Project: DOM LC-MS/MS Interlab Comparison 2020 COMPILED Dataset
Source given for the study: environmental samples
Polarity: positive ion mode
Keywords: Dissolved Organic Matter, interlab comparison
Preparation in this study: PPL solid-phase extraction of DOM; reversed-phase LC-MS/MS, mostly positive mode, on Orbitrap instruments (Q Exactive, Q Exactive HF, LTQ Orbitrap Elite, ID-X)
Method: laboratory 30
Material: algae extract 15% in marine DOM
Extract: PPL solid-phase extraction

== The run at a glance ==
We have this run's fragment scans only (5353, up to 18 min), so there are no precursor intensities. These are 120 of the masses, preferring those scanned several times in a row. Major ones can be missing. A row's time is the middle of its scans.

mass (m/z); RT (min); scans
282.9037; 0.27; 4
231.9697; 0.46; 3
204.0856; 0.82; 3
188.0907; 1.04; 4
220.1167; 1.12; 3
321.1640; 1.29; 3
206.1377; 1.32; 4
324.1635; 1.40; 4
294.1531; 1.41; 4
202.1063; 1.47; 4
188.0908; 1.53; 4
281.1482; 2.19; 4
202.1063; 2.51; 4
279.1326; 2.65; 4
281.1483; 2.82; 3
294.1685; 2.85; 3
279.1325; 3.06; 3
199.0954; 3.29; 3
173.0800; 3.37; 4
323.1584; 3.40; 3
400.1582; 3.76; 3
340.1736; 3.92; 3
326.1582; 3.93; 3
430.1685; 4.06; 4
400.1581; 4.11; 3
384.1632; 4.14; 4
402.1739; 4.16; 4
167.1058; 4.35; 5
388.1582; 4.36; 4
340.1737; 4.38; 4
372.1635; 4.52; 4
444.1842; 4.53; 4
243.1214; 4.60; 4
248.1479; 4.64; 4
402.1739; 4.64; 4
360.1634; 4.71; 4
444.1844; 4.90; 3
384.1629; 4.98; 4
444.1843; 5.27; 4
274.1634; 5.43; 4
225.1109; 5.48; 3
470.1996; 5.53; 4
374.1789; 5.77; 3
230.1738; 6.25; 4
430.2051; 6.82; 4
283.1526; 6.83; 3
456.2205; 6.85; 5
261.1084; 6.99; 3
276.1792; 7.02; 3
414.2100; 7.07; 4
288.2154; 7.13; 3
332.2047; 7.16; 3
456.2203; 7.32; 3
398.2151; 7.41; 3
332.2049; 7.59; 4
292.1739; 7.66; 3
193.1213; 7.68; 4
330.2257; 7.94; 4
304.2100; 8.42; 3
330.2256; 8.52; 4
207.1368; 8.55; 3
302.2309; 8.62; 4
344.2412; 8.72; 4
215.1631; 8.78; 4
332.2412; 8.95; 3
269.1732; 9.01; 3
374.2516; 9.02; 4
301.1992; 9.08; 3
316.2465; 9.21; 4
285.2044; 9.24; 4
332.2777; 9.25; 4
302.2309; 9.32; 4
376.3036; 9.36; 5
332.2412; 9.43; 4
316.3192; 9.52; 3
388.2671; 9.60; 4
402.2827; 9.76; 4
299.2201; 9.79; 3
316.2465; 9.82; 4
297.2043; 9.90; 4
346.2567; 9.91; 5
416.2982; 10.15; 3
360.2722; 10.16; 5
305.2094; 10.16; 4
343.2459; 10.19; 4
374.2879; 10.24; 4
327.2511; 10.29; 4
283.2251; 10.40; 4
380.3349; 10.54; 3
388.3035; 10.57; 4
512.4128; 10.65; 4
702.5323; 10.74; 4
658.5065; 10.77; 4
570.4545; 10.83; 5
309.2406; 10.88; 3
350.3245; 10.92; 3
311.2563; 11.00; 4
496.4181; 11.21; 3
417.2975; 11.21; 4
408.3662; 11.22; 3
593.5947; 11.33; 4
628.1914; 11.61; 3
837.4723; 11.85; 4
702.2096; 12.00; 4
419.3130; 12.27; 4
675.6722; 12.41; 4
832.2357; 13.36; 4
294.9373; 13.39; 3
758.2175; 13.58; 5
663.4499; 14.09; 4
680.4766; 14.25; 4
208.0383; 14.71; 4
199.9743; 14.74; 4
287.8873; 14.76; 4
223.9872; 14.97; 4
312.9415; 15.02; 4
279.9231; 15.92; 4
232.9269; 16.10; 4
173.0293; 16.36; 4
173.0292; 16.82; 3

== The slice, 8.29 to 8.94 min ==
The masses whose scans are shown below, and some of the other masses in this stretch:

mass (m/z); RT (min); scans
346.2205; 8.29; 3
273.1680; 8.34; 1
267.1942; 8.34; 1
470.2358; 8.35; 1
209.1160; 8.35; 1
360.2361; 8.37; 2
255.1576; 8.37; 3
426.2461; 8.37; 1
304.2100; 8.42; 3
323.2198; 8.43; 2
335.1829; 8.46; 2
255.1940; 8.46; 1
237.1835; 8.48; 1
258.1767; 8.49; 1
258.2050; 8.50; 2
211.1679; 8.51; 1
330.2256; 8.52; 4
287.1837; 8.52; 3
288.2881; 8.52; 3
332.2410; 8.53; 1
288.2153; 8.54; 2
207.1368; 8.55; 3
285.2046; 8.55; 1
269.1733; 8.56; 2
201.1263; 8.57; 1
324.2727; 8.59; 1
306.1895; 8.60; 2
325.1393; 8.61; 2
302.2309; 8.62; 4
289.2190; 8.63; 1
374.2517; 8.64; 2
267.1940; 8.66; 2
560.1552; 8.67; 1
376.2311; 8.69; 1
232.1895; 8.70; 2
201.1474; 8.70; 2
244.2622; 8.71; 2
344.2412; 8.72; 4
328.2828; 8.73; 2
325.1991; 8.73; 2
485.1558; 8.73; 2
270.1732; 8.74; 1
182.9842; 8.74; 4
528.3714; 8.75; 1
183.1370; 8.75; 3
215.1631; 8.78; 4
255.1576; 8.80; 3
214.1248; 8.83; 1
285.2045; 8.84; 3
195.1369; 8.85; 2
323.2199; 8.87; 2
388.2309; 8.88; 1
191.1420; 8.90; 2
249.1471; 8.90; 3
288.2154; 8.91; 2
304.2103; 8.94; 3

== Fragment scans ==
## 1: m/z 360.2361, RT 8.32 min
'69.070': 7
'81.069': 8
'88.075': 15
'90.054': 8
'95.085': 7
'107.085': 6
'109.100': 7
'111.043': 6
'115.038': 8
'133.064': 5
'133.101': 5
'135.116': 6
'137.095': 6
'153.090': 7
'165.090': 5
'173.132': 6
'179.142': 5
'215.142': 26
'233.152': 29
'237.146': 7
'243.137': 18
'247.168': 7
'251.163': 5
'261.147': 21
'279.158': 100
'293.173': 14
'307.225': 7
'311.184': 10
Ion C18H34NO6+, likely [M+NH4]+ of C18H30O6; structure open.
Peak formulas, by exact mass:
69.070 C5H9+
81.069 C6H9+
95.085 C7H11+
107.085 C8H11+
109.100 C8H13+
111.043 C6H7O2+
115.038 C5H7O3+
133.064 C9H9O+
133.101 C10H13+
135.116 C10H15+
137.095 C9H13O+
153.090 C9H13O2+
165.090 C10H13O2+
173.132 C13H17+
179.142 C12H19O+
215.142 C15H19O+
233.152 C15H21O2+
243.137 C16H19O2+
247.168 C16H23O2+
251.163 C15H23O3+
261.147 C16H21O3+
279.158 C16H23O4+
293.173 C17H25O4+
311.184 C17H27O5+

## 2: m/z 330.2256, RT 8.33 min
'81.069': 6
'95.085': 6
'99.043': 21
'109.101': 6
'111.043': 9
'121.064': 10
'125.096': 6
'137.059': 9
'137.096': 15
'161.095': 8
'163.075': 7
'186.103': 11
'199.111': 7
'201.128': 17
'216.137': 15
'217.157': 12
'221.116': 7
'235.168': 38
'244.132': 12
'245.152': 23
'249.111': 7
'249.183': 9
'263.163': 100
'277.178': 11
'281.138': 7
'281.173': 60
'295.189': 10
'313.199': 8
Ion C17H32NO5+, likely [M+NH4]+ of C17H28O5; structure open.
Peak formulas, by exact mass:
81.069 C6H9+
95.085 C7H11+
99.043 C5H7O2+
109.101 C8H13+
111.043 C6H7O2+
121.064 C8H9O+
125.096 C8H13O+
137.059 C8H9O2+
137.096 C9H13O+
161.095 C11H13O+
163.075 C10H11O2+
199.111 C14H15O+
216.137 C14H18NO+
217.157 C15H21O+
235.168 C15H23O2+
245.152 C16H21O2+
249.183 C16H25O2+
263.163 C16H23O3+
277.178 C17H25O3+
281.173 C16H25O4+
295.189 C17H27O4+
313.199 C17H29O5+

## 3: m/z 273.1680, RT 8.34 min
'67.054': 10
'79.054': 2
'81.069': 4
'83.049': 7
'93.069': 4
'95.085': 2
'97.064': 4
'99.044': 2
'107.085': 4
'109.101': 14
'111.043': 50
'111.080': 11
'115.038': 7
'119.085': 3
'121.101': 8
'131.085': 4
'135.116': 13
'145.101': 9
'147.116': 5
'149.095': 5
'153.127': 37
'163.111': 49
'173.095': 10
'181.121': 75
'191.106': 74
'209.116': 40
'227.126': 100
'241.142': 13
Ion C14H25O5+, likely [M+H]+ of C14H24O5; structure open.
Peak formulas, by exact mass:
67.054 C5H7+
83.049 C5H7O+
93.069 C7H9+
97.064 C6H9O+
109.101 C8H13+
111.043 C6H7O2+
111.080 C7H11O+
115.038 C5H7O3+
121.101 C9H13+
135.116 C10H15+
145.101 C11H13+
147.116 C11H15+
149.095 C10H13O+
153.127 C10H17O+
163.111 C11H15O+
173.095 C12H13O+
181.121 C11H17O2+
191.106 C12H15O2+
209.116 C12H17O3+
227.126 C12H19O4+
241.142 C13H21O4+

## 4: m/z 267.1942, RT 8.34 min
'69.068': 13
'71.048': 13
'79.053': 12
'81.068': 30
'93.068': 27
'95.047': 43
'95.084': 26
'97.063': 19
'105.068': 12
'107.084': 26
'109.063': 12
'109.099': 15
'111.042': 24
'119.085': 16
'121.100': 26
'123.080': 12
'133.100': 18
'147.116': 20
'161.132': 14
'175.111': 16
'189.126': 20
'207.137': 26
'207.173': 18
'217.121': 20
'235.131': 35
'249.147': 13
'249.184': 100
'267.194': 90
Ion formula C16H27O3+; adduct and structure open. A better scan would help confirm this.

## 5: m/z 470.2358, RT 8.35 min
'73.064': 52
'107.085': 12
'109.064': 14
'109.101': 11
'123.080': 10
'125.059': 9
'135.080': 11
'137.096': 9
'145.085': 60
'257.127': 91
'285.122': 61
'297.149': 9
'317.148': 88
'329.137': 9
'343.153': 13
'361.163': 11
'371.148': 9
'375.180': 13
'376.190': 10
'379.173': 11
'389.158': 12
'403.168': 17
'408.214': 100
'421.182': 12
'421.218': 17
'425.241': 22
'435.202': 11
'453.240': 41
Neutral losses: C3H9NO2 to 379.173. Small ions: 145.085 C7H13O3+, 137.096 C9H13O+, 125.059 C7H9O2+, 123.080 C8H11O+, 109.101 C8H13+, 109.064 C7H9O+, 107.085 C8H11+, 73.064 C4H9O+.

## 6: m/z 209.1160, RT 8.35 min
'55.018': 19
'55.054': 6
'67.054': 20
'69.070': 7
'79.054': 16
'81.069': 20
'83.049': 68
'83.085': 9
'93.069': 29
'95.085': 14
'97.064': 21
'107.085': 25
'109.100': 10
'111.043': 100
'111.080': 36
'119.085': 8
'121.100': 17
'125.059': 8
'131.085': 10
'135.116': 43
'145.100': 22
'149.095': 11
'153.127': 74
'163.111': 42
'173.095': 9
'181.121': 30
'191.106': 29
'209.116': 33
Ion formula C12H17O3+; adduct and structure open.
Peak formulas, by exact mass:
55.018 C3H3O+
55.054 C4H7+
67.054 C5H7+
69.070 C5H9+
79.054 C6H7+
81.069 C6H9+
83.049 C5H7O+
83.085 C6H11+
93.069 C7H9+
95.085 C7H11+
97.064 C6H9O+
107.085 C8H11+
109.100 C8H13+
111.043 C6H7O2+
111.080 C7H11O+
119.085 C9H11+
121.100 C9H13+
125.059 C7H9O2+
131.085 C10H11+
135.116 C10H15+
145.100 C11H13+
149.095 C10H13O+
153.127 C10H17O+
163.111 C11H15O+
173.095 C12H13O+
181.121 C11H17O2+
191.106 C12H15O2+
209.116 C12H17O3+ precursor

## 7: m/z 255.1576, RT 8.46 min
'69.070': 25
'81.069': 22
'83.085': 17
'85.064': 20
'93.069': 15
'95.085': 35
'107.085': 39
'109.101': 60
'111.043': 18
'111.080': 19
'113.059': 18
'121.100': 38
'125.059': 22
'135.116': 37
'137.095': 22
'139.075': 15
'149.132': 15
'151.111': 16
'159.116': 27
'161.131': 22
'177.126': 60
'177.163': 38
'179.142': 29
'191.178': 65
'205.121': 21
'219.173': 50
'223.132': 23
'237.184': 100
Ion C14H23O4+, likely [M+H]+ of C14H22O4; structure open.
Peak formulas, by exact mass:
69.070 C5H9+
81.069 C6H9+
83.085 C6H11+
85.064 C5H9O+
93.069 C7H9+
95.085 C7H11+
107.085 C8H11+
109.101 C8H13+
111.043 C6H7O2+
111.080 C7H11O+
113.059 C6H9O2+
121.100 C9H13+
125.059 C7H9O2+
135.116 C10H15+
137.095 C9H13O+
139.075 C8H11O2+
149.132 C11H17+
151.111 C10H15O+
159.116 C12H15+
161.131 C12H17+
177.126 C12H17O+
177.163 C13H21+
179.142 C12H19O+
205.121 C13H17O2+
223.132 C13H19O3+

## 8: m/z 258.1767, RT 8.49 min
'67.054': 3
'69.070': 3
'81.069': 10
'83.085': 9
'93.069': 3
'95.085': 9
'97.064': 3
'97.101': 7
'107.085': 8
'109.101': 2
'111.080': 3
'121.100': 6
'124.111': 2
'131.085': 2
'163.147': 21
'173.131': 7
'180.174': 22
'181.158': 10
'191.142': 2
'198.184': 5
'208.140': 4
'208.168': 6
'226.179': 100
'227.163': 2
Ion formula C14H25O4+; adduct and structure open. What was isolated is the M+1 isotope of that ion.

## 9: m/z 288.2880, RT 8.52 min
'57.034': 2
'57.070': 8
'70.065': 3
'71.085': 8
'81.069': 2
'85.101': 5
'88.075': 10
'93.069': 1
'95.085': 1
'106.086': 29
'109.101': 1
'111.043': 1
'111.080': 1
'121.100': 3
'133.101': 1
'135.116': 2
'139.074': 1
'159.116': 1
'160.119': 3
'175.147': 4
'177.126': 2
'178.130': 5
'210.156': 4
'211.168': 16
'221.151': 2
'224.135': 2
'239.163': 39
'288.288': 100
Ion formula C17H38NO2+; adduct and structure open.

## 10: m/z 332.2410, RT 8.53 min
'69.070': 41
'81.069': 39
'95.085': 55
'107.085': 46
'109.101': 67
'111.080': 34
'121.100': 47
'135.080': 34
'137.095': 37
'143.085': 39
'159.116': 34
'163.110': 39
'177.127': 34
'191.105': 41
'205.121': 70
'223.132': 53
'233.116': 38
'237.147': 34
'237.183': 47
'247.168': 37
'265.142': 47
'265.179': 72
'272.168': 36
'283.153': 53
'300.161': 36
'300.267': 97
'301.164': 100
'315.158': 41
Ion C17H34NO5+, likely [M+NH4]+ of C17H30O5; structure open. A better scan would help confirm this.
Peak formulas, by exact mass:
69.070 C5H9+
81.069 C6H9+
95.085 C7H11+
107.085 C8H11+
109.101 C8H13+
111.080 C7H11O+
121.100 C9H13+
135.080 C9H11O+
137.095 C9H13O+
143.085 C11H11+
159.116 C12H15+
163.110 C11H15O+
177.127 C12H17O+
237.147 C14H21O3+
237.183 C15H25O2+
247.168 C16H23O2+
265.179 C16H25O3+

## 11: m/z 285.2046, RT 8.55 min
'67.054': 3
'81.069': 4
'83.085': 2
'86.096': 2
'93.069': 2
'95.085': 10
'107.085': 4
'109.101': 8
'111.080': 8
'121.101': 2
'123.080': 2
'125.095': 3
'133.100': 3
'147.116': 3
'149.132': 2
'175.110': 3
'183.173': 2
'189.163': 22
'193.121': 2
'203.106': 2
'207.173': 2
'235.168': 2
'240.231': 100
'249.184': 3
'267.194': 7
Ion C16H29O4+, likely [M+H]+ of C16H28O4; structure open. Much of the strong signal is not assigned to this ion.

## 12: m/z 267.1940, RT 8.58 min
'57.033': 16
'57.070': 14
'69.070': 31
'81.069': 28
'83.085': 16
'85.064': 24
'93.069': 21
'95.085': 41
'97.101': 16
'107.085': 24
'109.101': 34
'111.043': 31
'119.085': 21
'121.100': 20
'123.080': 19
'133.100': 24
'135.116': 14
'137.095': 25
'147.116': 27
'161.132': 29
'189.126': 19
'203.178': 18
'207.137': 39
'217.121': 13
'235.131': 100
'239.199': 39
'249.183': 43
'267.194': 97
Ion formula C16H27O3+; adduct and structure open.
Peak formulas, by exact mass:
57.033 C3H5O+
57.070 C4H9+
69.070 C5H9+
81.069 C6H9+
83.085 C6H11+
85.064 C5H9O+
93.069 C7H9+
95.085 C7H11+
97.101 C7H13+
107.085 C8H11+
109.101 C8H13+
111.043 C6H7O2+
119.085 C9H11+
121.100 C9H13+
123.080 C8H11O+
133.100 C10H13+
135.116 C10H15+
137.095 C9H13O+
147.116 C11H15+
161.132 C12H17+
189.126 C13H17O+
203.178 C15H23+
207.137 C13H19O2+
239.199 C15H27O2+
249.183 C16H25O2+
267.194 C16H27O3+ precursor

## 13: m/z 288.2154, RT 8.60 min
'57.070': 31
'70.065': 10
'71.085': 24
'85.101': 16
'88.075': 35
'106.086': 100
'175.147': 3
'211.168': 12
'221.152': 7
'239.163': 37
Ion formula C15H30NO4+; adduct and structure open. A better scan would help confirm this.
Peak formulas, by exact mass:
57.070 C4H9+
71.085 C5H11+
85.101 C6H13+
211.168 C13H23O2+
221.152 C14H21O2+
239.163 C14H23O3+

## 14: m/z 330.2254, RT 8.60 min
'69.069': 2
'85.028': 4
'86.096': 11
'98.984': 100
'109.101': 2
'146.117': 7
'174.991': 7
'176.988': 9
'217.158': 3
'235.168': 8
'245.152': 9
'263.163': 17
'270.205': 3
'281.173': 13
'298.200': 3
Ion C17H32NO5+, likely [M+NH4]+ of C17H28O5; structure open. Much of the strong signal is not assigned to this ion.

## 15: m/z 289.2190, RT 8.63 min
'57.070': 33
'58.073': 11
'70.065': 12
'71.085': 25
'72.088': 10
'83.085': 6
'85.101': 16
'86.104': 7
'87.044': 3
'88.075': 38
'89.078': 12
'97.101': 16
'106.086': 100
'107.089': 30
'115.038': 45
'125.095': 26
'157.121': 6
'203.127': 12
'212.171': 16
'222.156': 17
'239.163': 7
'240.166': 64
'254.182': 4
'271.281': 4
Tentative composition C15H30NO4+. What was isolated is the M+1 isotope of that ion.

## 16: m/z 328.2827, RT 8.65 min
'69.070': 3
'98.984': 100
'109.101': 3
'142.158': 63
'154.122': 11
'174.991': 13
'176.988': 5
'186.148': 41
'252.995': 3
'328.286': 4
Ion formula C19H38NO3+; adduct and structure open. A better scan would help confirm this.
Peak formulas, by exact mass:
142.158 C9H20N+
154.122 C9H16NO+
186.148 C10H20NO2+
328.286 C19H38NO3+ precursor

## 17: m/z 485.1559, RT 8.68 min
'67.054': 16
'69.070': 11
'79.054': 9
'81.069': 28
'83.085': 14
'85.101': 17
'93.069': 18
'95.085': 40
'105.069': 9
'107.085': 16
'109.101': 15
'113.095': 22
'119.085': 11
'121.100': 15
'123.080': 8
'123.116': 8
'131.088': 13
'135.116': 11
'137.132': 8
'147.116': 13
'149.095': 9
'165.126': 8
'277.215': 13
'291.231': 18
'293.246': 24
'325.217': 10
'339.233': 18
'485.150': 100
Small ions: 165.126 C11H17O+, 149.095 C10H13O+, 147.116 C11H15+, 137.132 C10H17+, 135.116 C10H15+, 123.116 C9H15+, 123.080 C8H11O+, 121.100 C9H13+, 119.085 C9H11+, 113.095 C7H13O+, 109.101 C8H13+, 107.085 C8H11+, 105.069 C8H9+, 95.085 C7H11+, 93.069 C7H9+, 85.101 C6H13+, 83.085 C6H11+, 81.069 C6H9+, 79.054 C6H7+, 69.070 C5H9+, 67.054 C5H7+.

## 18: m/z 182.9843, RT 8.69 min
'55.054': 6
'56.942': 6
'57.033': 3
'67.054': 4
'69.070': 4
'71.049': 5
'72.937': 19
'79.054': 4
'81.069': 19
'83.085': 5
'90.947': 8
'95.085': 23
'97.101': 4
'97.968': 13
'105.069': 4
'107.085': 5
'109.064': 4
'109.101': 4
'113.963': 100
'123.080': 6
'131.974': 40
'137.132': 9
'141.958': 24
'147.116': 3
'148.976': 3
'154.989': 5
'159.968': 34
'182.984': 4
Likely inorganic or metal-containing ion.

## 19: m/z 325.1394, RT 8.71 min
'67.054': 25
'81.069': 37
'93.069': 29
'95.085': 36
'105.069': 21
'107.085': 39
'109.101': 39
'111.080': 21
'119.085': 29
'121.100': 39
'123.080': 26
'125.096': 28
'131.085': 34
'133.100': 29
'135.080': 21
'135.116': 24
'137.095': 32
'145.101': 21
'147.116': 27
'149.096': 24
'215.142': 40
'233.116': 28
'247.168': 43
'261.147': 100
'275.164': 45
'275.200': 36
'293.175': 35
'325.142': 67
Small ions: 149.096 C10H13O+, 147.116 C11H15+, 145.101 C11H13+, 137.095 C9H13O+, 135.116 C10H15+, 135.080 C9H11O+, 133.100 C10H13+, 131.085 C10H11+, 125.096 C8H13O+, 123.080 C8H11O+, 121.100 C9H13+, 119.085 C9H11+, 111.080 C7H11O+, 109.101 C8H13+, 107.085 C8H11+, 105.069 C8H9+, 95.085 C7H11+, 93.069 C7H9+, 81.069 C6H9+, 67.054 C5H7+.

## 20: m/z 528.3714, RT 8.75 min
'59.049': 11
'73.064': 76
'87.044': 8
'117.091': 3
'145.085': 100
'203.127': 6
Ion C25H54NO10+, likely [M+NH4]+ of C25H50O10; structure open.
Peak formulas, by exact mass:
59.049 C3H7O+
73.064 C4H9O+
87.044 C4H7O2+
145.085 C7H13O3+
203.127 C10H19O4+

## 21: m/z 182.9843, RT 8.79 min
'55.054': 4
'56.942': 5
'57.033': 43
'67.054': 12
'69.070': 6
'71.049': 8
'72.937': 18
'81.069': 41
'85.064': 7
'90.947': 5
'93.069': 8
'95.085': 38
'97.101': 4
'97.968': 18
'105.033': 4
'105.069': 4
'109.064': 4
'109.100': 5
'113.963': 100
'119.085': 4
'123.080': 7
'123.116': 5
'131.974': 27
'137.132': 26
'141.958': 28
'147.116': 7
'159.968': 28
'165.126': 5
Likely iron adduct ion: FeC5H7N2O2+.

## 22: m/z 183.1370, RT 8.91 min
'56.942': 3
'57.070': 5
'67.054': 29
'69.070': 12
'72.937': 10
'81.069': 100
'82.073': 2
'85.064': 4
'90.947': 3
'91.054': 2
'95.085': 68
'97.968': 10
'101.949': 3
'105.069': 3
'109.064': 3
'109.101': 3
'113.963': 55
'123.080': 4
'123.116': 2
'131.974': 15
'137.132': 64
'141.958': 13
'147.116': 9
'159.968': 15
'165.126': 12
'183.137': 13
Ion C11H19O2+, likely [M+H]+ of C11H18O2; structure open.
Peak formulas, by exact mass:
57.070 C4H9+
67.054 C5H7+
69.070 C5H9+
81.069 C6H9+
85.064 C5H9O+
95.085 C7H11+
123.080 C8H11O+
137.132 C10H17+
147.116 C11H15+
165.126 C11H17O+
183.137 C11H19O2+ precursor

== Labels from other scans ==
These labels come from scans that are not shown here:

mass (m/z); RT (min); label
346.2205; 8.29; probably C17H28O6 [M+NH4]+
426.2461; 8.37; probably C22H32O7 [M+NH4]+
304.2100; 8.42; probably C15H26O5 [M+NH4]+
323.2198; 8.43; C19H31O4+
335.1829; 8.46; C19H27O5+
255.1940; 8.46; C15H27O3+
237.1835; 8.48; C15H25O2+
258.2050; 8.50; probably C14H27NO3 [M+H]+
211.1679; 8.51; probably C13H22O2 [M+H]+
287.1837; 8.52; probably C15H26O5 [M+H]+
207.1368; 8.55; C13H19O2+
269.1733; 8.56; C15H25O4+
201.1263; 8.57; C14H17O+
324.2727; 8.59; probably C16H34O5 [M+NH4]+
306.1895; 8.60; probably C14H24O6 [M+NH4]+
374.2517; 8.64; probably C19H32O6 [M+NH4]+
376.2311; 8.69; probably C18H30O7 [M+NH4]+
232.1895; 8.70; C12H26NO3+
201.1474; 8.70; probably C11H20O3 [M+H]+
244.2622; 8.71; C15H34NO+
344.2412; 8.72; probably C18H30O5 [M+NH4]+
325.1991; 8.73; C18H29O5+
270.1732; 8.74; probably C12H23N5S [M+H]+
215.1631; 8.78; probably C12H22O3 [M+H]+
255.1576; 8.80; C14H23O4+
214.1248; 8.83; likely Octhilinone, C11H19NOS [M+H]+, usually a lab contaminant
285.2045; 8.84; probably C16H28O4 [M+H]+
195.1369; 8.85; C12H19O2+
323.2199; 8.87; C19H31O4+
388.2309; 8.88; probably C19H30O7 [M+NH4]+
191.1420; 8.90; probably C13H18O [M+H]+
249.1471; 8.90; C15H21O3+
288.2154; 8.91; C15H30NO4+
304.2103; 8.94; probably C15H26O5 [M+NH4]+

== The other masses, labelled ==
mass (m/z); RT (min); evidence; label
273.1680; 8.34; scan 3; probably C14H24O5 [M+H]+
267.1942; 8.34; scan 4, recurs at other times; probably C16H27O3+ (perhaps background, or a peak's tail)
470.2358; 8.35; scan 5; not assigned
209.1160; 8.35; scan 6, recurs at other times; C12H17O3+ (perhaps background, or a peak's tail)
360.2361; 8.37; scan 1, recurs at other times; probably C18H30O6 [M+NH4]+ (perhaps background, or a peak's tail)
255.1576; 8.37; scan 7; probably C14H22O4 [M+H]+
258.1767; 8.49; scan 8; perhaps an isotope peak of C14H25O4+
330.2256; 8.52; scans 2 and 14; probably C17H28O5 [M+NH4]+
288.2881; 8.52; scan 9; probably C17H38NO2+
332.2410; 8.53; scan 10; probably C17H30O5 [M+NH4]+
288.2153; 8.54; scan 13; probably C15H30NO4+
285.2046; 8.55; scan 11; probably C16H28O4 [M+H]+ (the spectrum may be mixed)
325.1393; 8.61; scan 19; not assigned
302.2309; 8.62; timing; probably [M+NH4]+ of the molecule that gives 285.2046 (C16H28O4)
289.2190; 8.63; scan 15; perhaps an isotope peak of C15H30NO4+
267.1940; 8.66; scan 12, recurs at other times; C16H27O3+ (perhaps background, or a peak's tail)
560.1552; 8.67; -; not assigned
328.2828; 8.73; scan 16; probably C19H38NO3+
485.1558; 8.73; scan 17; not assigned
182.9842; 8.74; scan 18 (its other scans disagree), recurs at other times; probably an inorganic or metal-containing ion (perhaps background, or a peak's tail)
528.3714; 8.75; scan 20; probably C25H50O10 [M+NH4]+
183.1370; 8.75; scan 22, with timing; probably [M+H-H2O]+ of the molecule that gives 201.1474 (C11H20O3)

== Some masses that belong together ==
- At 8.55 min, 2 masses probably come from one molecule, C16H28O4: 285.2046 [M+H]+ and 302.2309 [M+NH4]+.
- At 8.70 min, 2 masses probably come from one molecule, C11H20O3: 201.1474 [M+H]+ and 183.1370 [M+H-H2O]+.